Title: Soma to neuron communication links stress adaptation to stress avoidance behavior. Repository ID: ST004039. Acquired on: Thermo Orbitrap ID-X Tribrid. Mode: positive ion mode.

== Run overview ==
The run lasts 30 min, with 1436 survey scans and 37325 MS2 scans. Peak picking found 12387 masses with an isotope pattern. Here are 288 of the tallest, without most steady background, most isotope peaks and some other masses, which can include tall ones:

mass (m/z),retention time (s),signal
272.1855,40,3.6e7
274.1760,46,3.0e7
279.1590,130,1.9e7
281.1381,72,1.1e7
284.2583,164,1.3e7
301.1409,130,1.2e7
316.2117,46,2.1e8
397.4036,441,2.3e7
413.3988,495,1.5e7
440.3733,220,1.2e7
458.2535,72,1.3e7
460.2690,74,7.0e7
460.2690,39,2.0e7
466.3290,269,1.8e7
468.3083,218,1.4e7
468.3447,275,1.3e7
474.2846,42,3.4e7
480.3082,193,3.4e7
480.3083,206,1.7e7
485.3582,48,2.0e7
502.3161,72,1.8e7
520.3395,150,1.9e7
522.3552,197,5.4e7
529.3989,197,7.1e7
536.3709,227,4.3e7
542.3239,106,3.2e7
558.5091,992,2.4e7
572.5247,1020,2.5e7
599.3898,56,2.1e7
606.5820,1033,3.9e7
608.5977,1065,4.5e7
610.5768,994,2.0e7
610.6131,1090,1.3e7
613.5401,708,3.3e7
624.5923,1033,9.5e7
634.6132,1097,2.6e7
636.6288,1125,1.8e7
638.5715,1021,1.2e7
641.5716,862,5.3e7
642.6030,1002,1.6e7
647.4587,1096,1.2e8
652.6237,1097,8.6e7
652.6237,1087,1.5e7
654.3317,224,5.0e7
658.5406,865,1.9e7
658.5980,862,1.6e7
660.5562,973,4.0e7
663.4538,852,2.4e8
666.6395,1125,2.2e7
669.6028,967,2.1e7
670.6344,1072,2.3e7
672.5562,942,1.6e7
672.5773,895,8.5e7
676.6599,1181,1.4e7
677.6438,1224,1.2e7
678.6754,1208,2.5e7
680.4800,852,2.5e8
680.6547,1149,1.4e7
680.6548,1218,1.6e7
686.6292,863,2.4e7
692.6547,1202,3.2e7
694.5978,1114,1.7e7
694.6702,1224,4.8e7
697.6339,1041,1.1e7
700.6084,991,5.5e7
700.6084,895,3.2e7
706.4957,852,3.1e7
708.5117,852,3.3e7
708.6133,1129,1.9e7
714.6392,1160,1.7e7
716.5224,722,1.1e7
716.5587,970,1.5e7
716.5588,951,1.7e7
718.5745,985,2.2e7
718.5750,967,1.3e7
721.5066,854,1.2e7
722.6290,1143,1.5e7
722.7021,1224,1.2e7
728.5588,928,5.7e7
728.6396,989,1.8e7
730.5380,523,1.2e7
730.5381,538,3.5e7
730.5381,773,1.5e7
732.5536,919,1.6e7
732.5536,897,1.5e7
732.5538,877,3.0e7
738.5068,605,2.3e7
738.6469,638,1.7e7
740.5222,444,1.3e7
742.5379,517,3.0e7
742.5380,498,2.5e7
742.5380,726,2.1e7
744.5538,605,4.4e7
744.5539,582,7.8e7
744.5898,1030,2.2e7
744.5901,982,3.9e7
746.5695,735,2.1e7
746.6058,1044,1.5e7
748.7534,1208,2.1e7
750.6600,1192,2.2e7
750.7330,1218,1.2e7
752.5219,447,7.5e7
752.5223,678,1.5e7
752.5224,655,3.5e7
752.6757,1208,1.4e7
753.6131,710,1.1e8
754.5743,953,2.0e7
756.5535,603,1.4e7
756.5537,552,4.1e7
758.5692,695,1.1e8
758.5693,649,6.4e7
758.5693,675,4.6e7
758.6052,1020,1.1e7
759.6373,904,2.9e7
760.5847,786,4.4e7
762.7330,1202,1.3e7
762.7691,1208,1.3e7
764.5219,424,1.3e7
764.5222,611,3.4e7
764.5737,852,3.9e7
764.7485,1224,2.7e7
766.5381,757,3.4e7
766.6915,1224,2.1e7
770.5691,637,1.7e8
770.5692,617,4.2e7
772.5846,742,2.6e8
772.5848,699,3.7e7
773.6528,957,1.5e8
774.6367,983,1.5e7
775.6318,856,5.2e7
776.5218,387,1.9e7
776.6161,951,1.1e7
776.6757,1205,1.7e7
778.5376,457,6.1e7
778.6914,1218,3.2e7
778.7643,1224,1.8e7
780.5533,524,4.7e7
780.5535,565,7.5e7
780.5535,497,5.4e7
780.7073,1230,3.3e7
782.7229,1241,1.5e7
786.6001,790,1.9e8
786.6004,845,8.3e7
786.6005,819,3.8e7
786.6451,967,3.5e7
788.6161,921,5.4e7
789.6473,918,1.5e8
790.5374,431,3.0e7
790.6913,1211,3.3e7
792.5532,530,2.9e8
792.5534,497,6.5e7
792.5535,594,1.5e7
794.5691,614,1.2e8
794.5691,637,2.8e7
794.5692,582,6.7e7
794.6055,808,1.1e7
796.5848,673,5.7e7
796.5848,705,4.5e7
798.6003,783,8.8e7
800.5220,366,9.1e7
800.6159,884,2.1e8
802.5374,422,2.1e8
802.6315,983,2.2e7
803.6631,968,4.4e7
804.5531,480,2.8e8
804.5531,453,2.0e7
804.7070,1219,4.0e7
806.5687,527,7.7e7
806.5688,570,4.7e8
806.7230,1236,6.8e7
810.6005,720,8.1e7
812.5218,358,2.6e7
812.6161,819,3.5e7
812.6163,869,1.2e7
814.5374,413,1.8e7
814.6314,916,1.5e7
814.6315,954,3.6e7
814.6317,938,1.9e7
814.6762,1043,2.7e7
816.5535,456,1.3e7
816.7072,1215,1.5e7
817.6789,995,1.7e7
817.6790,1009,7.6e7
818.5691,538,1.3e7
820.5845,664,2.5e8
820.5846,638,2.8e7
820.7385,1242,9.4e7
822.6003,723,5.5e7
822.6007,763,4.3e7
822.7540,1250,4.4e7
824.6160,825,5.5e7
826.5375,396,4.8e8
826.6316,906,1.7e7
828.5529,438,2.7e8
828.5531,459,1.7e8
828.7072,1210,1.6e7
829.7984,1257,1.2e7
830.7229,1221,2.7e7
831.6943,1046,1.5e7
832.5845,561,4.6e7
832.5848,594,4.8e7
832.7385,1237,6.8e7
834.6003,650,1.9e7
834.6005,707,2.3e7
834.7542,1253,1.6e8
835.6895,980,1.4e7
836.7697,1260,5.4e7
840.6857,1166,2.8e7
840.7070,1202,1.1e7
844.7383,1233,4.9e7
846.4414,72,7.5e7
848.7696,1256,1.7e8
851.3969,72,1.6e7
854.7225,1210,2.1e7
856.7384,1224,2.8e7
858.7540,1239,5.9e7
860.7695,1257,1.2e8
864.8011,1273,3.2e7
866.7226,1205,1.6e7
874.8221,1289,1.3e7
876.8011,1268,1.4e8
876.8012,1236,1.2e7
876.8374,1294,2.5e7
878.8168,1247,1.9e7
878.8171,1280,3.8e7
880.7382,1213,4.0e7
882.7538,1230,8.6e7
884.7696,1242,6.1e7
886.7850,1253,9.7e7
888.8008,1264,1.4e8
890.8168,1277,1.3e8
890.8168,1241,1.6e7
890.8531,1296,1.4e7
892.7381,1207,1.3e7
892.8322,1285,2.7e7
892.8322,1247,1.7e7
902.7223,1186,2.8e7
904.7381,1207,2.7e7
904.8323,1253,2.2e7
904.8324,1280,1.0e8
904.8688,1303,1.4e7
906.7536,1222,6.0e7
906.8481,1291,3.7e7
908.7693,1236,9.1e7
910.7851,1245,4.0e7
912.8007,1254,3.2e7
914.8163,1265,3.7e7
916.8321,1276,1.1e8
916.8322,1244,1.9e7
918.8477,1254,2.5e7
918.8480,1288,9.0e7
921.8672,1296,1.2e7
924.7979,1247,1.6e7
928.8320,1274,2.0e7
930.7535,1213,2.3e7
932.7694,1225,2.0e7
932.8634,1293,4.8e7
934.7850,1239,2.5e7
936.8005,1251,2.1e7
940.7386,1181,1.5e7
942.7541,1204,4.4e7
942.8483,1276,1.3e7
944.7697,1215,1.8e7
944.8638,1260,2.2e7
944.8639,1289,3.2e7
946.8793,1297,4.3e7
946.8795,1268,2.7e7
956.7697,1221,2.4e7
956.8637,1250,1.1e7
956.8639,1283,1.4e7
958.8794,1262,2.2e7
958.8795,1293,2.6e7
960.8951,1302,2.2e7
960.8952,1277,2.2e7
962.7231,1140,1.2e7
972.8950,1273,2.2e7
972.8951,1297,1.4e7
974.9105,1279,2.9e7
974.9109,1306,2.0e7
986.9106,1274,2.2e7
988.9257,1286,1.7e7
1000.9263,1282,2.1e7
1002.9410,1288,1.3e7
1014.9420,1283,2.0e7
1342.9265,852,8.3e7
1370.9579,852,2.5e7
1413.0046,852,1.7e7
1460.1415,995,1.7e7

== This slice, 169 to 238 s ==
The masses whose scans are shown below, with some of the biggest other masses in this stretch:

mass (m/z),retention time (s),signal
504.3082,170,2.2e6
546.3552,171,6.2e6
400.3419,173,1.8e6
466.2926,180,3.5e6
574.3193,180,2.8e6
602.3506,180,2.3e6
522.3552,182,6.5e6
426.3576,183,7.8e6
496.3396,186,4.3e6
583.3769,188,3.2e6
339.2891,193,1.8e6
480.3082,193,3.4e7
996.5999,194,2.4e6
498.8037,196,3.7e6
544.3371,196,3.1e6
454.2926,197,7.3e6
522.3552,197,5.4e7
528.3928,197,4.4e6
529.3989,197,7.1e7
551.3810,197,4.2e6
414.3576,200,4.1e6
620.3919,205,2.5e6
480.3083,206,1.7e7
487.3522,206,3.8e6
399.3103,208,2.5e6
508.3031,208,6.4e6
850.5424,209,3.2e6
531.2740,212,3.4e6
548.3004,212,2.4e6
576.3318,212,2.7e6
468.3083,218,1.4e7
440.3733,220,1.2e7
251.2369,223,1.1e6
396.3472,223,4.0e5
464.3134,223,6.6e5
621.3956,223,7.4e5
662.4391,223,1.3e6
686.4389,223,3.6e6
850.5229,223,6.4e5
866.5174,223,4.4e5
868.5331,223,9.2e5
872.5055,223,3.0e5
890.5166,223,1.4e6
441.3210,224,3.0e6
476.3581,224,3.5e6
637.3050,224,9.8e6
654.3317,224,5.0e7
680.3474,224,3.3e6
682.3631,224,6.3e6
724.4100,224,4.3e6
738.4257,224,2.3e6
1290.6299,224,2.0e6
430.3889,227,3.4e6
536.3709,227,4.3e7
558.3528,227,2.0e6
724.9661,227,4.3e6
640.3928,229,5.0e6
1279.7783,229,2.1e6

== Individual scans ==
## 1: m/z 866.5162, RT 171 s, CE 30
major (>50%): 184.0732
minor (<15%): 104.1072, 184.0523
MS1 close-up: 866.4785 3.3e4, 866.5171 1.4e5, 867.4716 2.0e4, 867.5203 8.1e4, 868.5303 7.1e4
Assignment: Ion formula probably C46H77NO12P+.
Annotated peaks:
- 184.0732 C5H15NO4P+
Chance of each structure for C46H76NO12P [M+H]+:
- CCC=CCC(O)C=CC=CC=CC=CC(O)C(O)CCCC(=O)OCC(COP(=O)([O-])OCC[N+](C)(C)C)OC(=O)CCCCCCCCc1oc(CCC)c(C)c1C: 0.22
- CCC=CCC(O)C=CC=CC=CC=CC(O)C(O)CCCC(=O)OC(COC(=O)CCCCCCCCc1oc(CCC)c(C)c1C)COP(=O)([O-])OCC[N+](C)(C)C: 0.20
- something else: 0.58

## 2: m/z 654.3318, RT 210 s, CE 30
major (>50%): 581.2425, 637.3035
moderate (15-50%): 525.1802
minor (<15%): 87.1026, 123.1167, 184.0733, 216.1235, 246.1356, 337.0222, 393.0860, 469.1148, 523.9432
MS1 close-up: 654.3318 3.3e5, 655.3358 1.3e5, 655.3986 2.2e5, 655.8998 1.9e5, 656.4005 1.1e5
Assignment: Ion formula probably C33H54NO8P2+.
Annotated peaks:
- 637.3035 C33H51O8P2+ loss of NH3
- 581.2425 C29H43O8P2+ loss of C4H11N
- 525.1802 C25H35O8P2+
- 393.0860 C15H23O8P2+
- 337.0222 C11H15O8P2+
- 216.1235 C10H18NO4+
- 184.0733 C5H15NO4P+
- 123.1167 C9H15+
Chance of each structure for C33H50O8P2 [M+NH4]+:
- CC(C)(C)c1ccc(OP2(=O)OCC3(CO2)COP(=O)(Oc2ccc(C(C)(C)C)cc2C(C)(C)C)OC3)c(C(C)(C)C)c1: 0.33
- something else: 0.67

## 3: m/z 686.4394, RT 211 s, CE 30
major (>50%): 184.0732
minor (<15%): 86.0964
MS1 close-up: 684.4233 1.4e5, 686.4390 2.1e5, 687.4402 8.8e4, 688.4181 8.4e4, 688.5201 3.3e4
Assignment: Ion formula probably C36H65NO9P+. Likely class: Glycerophospholipids.
Annotated peaks:
- 184.0732 C5H15NO4P+

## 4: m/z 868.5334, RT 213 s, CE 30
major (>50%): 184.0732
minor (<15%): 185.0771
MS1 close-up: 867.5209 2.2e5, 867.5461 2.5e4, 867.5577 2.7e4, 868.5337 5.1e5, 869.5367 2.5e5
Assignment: Ion formula probably C46H79NO12P+.
Annotated peaks:
- 184.0732 C5H15NO4P+

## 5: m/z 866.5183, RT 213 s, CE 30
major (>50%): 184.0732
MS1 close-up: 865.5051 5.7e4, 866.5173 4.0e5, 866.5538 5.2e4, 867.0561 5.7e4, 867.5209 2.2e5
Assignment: Ion formula probably C46H77NO12P+.
Annotated peaks:
- 184.0732 C5H15NO4P+
Chance of each structure for C46H76NO12P [M+H]+:
- CCC=CCC(O)C=CC=CC=CC=CC(O)C(O)CCCC(=O)OCC(COP(=O)([O-])OCC[N+](C)(C)C)OC(=O)CCCCCCCCc1oc(CCC)c(C)c1C: 0.22
- CCC=CCC(O)C=CC=CC=CC=CC(O)C(O)CCCC(=O)OC(COC(=O)CCCCCCCCc1oc(CCC)c(C)c1C)COP(=O)([O-])OCC[N+](C)(C)C: 0.20
- something else: 0.58

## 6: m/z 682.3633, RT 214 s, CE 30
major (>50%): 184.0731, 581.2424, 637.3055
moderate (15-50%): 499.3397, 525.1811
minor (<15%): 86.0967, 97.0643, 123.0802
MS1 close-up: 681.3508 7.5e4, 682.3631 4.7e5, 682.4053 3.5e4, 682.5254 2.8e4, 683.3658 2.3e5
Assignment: Precursor loses C2H7N to 637.3055. By mass alone: 123.0802 C8H11O+, 97.0643 C6H9O+, 86.0967 C5H12N+. Ranked ion formulas (unconfirmed): C44H48N3O4+ 0.31. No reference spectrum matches.

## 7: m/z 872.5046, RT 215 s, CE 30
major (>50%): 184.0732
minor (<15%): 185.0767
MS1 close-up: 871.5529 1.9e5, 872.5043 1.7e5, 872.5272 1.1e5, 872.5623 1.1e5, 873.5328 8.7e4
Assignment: Ion formula probably C46H76NNaO11P+. This ion alone may not settle the call. The spectrum may be mixed.

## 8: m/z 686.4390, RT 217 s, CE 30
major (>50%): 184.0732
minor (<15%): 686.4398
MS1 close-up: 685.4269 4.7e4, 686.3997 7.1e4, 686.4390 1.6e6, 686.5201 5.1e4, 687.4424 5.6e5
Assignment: Likely the lipid PS O-30:4 (C36H64NO9P, [M+H]+).
Annotated peaks:
- 686.4398 precursor
- 184.0732 C5H15NO4P+

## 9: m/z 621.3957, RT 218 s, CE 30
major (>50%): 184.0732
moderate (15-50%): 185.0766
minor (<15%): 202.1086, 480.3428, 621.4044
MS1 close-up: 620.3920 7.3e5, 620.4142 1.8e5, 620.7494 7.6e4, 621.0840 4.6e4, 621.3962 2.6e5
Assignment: Ion formula probably C31H59NO9P+.

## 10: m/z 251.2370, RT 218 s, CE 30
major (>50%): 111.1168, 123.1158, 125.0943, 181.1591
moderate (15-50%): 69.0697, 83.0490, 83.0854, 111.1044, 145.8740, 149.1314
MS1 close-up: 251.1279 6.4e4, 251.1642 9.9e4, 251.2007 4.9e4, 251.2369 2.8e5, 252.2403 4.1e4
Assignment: Ion formula probably C17H31O+.
Annotated peaks:
- 181.1591 C12H21O+ loss of C5H10
- 149.1314 C11H17+
- 123.1158 C9H15+
- 111.1168 C8H15+
- 83.0854 C6H11+
- 83.0490 C5H7O+
- 69.0697 C5H9+
Chance of each structure for C17H30O [M+H]+:
- 3-methylcyclohexadec-5-en-1-one, CC1CC=CCCCCCCCCCCC(=O)C1: 0.13
- 12-(2-Cyclopenten-1-yl)-2-dodecanone, CC(=O)CCCCCCCCCCC1C=CCC1: 0.12
- 2-hept-6-enyl-3-[(E)-oct-2-enyl]oxirane, C=CCCCCCC1OC1CC=CCCCCC: 0.07
- 2-(3,5-dimethylcyclohexyl)-4-propan-2-ylcyclohexan-1-one, CC1CC(C)CC(C2CC(C(C)C)CCC2=O)C1: 0.06
- CCCC=CCC1OC1CC=CCCCCCC (in silico): 0.04
- something else: 0.58

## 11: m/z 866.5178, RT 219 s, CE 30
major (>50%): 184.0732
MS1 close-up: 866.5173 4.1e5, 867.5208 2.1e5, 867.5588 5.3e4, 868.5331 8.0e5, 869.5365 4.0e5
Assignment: Ion formula probably C46H77NO12P+.
Annotated peaks:
- 184.0732 C5H15NO4P+
Chance of each structure for C46H76NO12P [M+H]+:
- CCC=CCC(O)C=CC=CC=CC=CC(O)C(O)CCCC(=O)OCC(COP(=O)([O-])OCC[N+](C)(C)C)OC(=O)CCCCCCCCc1oc(CCC)c(C)c1C: 0.22
- CCC=CCC(O)C=CC=CC=CC=CC(O)C(O)CCCC(=O)OC(COC(=O)CCCCCCCCc1oc(CCC)c(C)c1C)COP(=O)([O-])OCC[N+](C)(C)C: 0.20
- something else: 0.58

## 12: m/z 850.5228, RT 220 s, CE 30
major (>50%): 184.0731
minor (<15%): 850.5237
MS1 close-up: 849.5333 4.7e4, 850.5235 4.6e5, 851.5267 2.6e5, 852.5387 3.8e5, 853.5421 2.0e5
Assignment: Ion formula probably C46H77NO11P+.
Annotated peaks:
- 850.5237 precursor
- 184.0731 C5H15NO4P+

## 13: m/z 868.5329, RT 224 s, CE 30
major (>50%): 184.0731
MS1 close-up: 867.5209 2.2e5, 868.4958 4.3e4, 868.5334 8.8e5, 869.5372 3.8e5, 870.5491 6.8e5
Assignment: Ion formula probably C46H79NO12P+.
Annotated peaks:
- 184.0731 C5H15NO4P+

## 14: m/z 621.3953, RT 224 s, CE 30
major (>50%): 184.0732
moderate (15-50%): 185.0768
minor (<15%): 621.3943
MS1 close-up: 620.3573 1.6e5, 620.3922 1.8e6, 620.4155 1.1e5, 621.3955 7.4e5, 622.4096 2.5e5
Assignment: Composition C31H59NO9P+; not identified further. What was isolated is the M+1 isotope of that ion.

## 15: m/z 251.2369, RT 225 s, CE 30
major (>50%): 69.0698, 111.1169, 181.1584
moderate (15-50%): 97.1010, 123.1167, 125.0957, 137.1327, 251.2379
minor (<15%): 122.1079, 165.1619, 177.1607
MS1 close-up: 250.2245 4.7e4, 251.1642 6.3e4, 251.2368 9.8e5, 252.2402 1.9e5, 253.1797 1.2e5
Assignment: Composition C17H31O+; not identified further.
Annotated peaks:
- 251.2379 precursor
- 181.1584 C12H21O+ loss of C5H10
- 137.1327 C10H17+
- 125.0957 C8H13O+
- 123.1167 C9H15+
- 111.1169 C8H15+
- 97.1010 C7H13+
- 69.0698 C5H9+

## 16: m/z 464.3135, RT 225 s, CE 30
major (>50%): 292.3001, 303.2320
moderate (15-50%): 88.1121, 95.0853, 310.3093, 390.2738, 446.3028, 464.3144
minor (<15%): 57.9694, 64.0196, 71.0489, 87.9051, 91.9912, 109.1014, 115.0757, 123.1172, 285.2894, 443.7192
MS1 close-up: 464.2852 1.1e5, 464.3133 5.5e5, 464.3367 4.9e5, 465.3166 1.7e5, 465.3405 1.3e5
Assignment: Likely the lipid LPE O-18:2 (C23H46NO6P, [M+H]+). The spectrum may be mixed.
Annotated peaks:
- 464.3144 precursor
- 446.3028 C23H45NO5P+ loss of H2O
- 310.3093 C20H40NO+
- 303.2320 C20H31O2+
- 292.3001 C20H38N+
- 123.1172 C9H15+
- 115.0757 C6H11O2+
- 109.1014 C8H13+
- 95.0853 C7H11+
- 88.1121 C5H14N+
- 71.0489 C4H7O+

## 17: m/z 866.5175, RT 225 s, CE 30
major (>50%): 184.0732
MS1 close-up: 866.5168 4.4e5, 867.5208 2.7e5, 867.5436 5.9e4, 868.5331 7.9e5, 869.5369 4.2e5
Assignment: Ion formula probably C46H77NO12P+.
Annotated peaks:
- 184.0732 C5H15NO4P+
Chance of each structure for C46H76NO12P [M+H]+:
- CCC=CCC(O)C=CC=CC=CC=CC(O)C(O)CCCC(=O)OCC(COP(=O)([O-])OCC[N+](C)(C)C)OC(=O)CCCCCCCCc1oc(CCC)c(C)c1C: 0.22
- CCC=CCC(O)C=CC=CC=CC=CC(O)C(O)CCCC(=O)OC(COC(=O)CCCCCCCCc1oc(CCC)c(C)c1C)COP(=O)([O-])OCC[N+](C)(C)C: 0.20
- something else: 0.58

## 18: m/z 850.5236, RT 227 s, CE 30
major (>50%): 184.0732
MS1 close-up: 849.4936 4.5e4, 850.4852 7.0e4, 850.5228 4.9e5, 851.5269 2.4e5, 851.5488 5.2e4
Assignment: Ion formula probably C46H77NO11P+.
Annotated peaks:
- 184.0732 C5H15NO4P+

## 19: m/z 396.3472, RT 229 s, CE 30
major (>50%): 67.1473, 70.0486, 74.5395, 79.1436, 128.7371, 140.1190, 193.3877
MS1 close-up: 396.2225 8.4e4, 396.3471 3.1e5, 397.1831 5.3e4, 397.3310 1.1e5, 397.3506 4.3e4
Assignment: Ion formula probably C24H46NO3+. A better scan would help confirm this. Much of the strong signal is not assigned to this ion.

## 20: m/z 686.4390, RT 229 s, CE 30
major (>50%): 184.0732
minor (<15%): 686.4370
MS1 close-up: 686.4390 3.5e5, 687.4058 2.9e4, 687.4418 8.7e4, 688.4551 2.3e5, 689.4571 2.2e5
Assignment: A weak lead: PS 30:2, C36H66NO10P, [M+H-H2O]+.
Annotated peaks:
- 686.4370 precursor
- 184.0732 C5H15NO4P+

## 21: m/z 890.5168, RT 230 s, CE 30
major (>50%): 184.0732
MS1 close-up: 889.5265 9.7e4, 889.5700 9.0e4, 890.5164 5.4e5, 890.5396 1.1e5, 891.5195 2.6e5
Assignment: Ion formula probably C46H78NNaO12P+. This ion alone may not settle the call.

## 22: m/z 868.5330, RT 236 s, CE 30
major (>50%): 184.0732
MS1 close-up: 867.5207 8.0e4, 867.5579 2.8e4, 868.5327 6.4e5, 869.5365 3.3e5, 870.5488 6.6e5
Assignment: Ion formula probably C44H80NNaO12P+. This ion alone may not settle the call.

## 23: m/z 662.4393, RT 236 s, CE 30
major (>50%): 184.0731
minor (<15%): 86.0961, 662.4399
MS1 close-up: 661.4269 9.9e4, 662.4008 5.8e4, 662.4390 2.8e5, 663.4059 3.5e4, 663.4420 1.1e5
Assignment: Likely the lipid PS O-28:2 (C34H64NO9P, [M+H]+).
Annotated peaks:
- 662.4399 precursor
- 184.0731 C5H15NO4P+

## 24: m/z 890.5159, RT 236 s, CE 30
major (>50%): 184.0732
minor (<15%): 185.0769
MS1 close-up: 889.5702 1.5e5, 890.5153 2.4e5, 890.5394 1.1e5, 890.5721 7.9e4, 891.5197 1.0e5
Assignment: Ion formula probably C46H78NNaO12P+. This ion alone may not settle the call. The spectrum may be mixed.

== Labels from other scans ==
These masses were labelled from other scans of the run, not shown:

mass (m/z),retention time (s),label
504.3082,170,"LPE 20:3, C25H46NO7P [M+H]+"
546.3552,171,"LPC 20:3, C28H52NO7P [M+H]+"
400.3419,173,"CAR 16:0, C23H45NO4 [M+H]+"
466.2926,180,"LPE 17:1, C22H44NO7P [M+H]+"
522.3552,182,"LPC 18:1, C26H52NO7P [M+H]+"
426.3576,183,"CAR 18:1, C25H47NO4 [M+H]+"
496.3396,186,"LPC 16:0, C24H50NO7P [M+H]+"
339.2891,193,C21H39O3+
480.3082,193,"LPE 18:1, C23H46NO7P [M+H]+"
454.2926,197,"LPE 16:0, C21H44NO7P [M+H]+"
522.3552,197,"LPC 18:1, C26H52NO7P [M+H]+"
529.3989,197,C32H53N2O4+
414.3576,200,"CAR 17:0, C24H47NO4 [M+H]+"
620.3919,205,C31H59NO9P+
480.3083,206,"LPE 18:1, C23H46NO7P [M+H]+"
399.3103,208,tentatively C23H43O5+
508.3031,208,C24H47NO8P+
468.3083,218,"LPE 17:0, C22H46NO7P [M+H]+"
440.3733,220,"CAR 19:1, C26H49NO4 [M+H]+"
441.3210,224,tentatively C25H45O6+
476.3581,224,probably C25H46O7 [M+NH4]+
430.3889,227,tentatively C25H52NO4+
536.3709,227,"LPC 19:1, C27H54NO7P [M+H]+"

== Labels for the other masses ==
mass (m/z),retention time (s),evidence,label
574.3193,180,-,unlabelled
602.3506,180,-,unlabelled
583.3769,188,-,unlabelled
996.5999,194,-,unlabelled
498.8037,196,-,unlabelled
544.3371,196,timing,probably [M+Na]+ of the molecule that gives 522.3552 (LPC 18:1)
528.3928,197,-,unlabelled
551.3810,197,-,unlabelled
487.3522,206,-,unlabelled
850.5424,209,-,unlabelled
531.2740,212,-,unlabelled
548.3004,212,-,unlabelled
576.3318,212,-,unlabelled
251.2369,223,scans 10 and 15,tentatively C17H31O+
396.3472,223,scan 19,tentatively C24H46NO3+ (the spectrum may be mixed)
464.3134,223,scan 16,"likely LPE O-18:2, C23H46NO6P [M+H]+ (the spectrum may be mixed)"
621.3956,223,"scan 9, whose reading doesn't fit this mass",unlabelled
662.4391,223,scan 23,"likely PS O-28:2, C34H64NO9P [M+H]+"
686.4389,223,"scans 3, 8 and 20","likely PS O-30:4, C36H64NO9P [M+H]+"
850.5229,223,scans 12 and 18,tentatively C46H77NO11P+
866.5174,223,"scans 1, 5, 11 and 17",tentatively C46H77NO12P+
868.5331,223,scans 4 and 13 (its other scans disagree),tentatively C46H79NO12P+
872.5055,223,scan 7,tentatively C46H76NNaO11P+ (the spectrum may be mixed)
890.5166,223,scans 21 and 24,tentatively C46H78NNaO12P+
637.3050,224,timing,probably [M+H]+ of the molecule that gives 654.3317 (tentatively C33H50O8P2)
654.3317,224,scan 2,"tentatively C33H54NO8P2+, which with 637.3050 and 1290.6299 fits [M+NH4]+ of C33H50O8P2"
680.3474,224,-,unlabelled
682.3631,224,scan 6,unlabelled
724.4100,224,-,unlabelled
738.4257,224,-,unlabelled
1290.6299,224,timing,probably [2M+NH4]+ of the molecule that gives 654.3317 (tentatively C33H50O8P2)
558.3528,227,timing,probably [M+Na]+ of the molecule that gives 536.3709 (LPC 19:1)
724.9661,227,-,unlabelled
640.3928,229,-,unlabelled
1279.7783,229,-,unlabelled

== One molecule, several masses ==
- At 197 s, 2 masses probably come from one molecule, LPC 18:1 (C26H52NO7P): 522.3552 [M+H]+ and 544.3371 [M+Na]+.
- At 224 s, 3 masses probably come from one molecule, C33H50O8P2: 654.3317 [M+NH4]+, 637.3050 [M+H]+ and 1290.6299 [2M+NH4]+.
- At 227 s, 2 masses probably come from one molecule, LPC 19:1 (C27H54NO7P): 536.3709 [M+H]+ and 558.3528 [M+Na]+.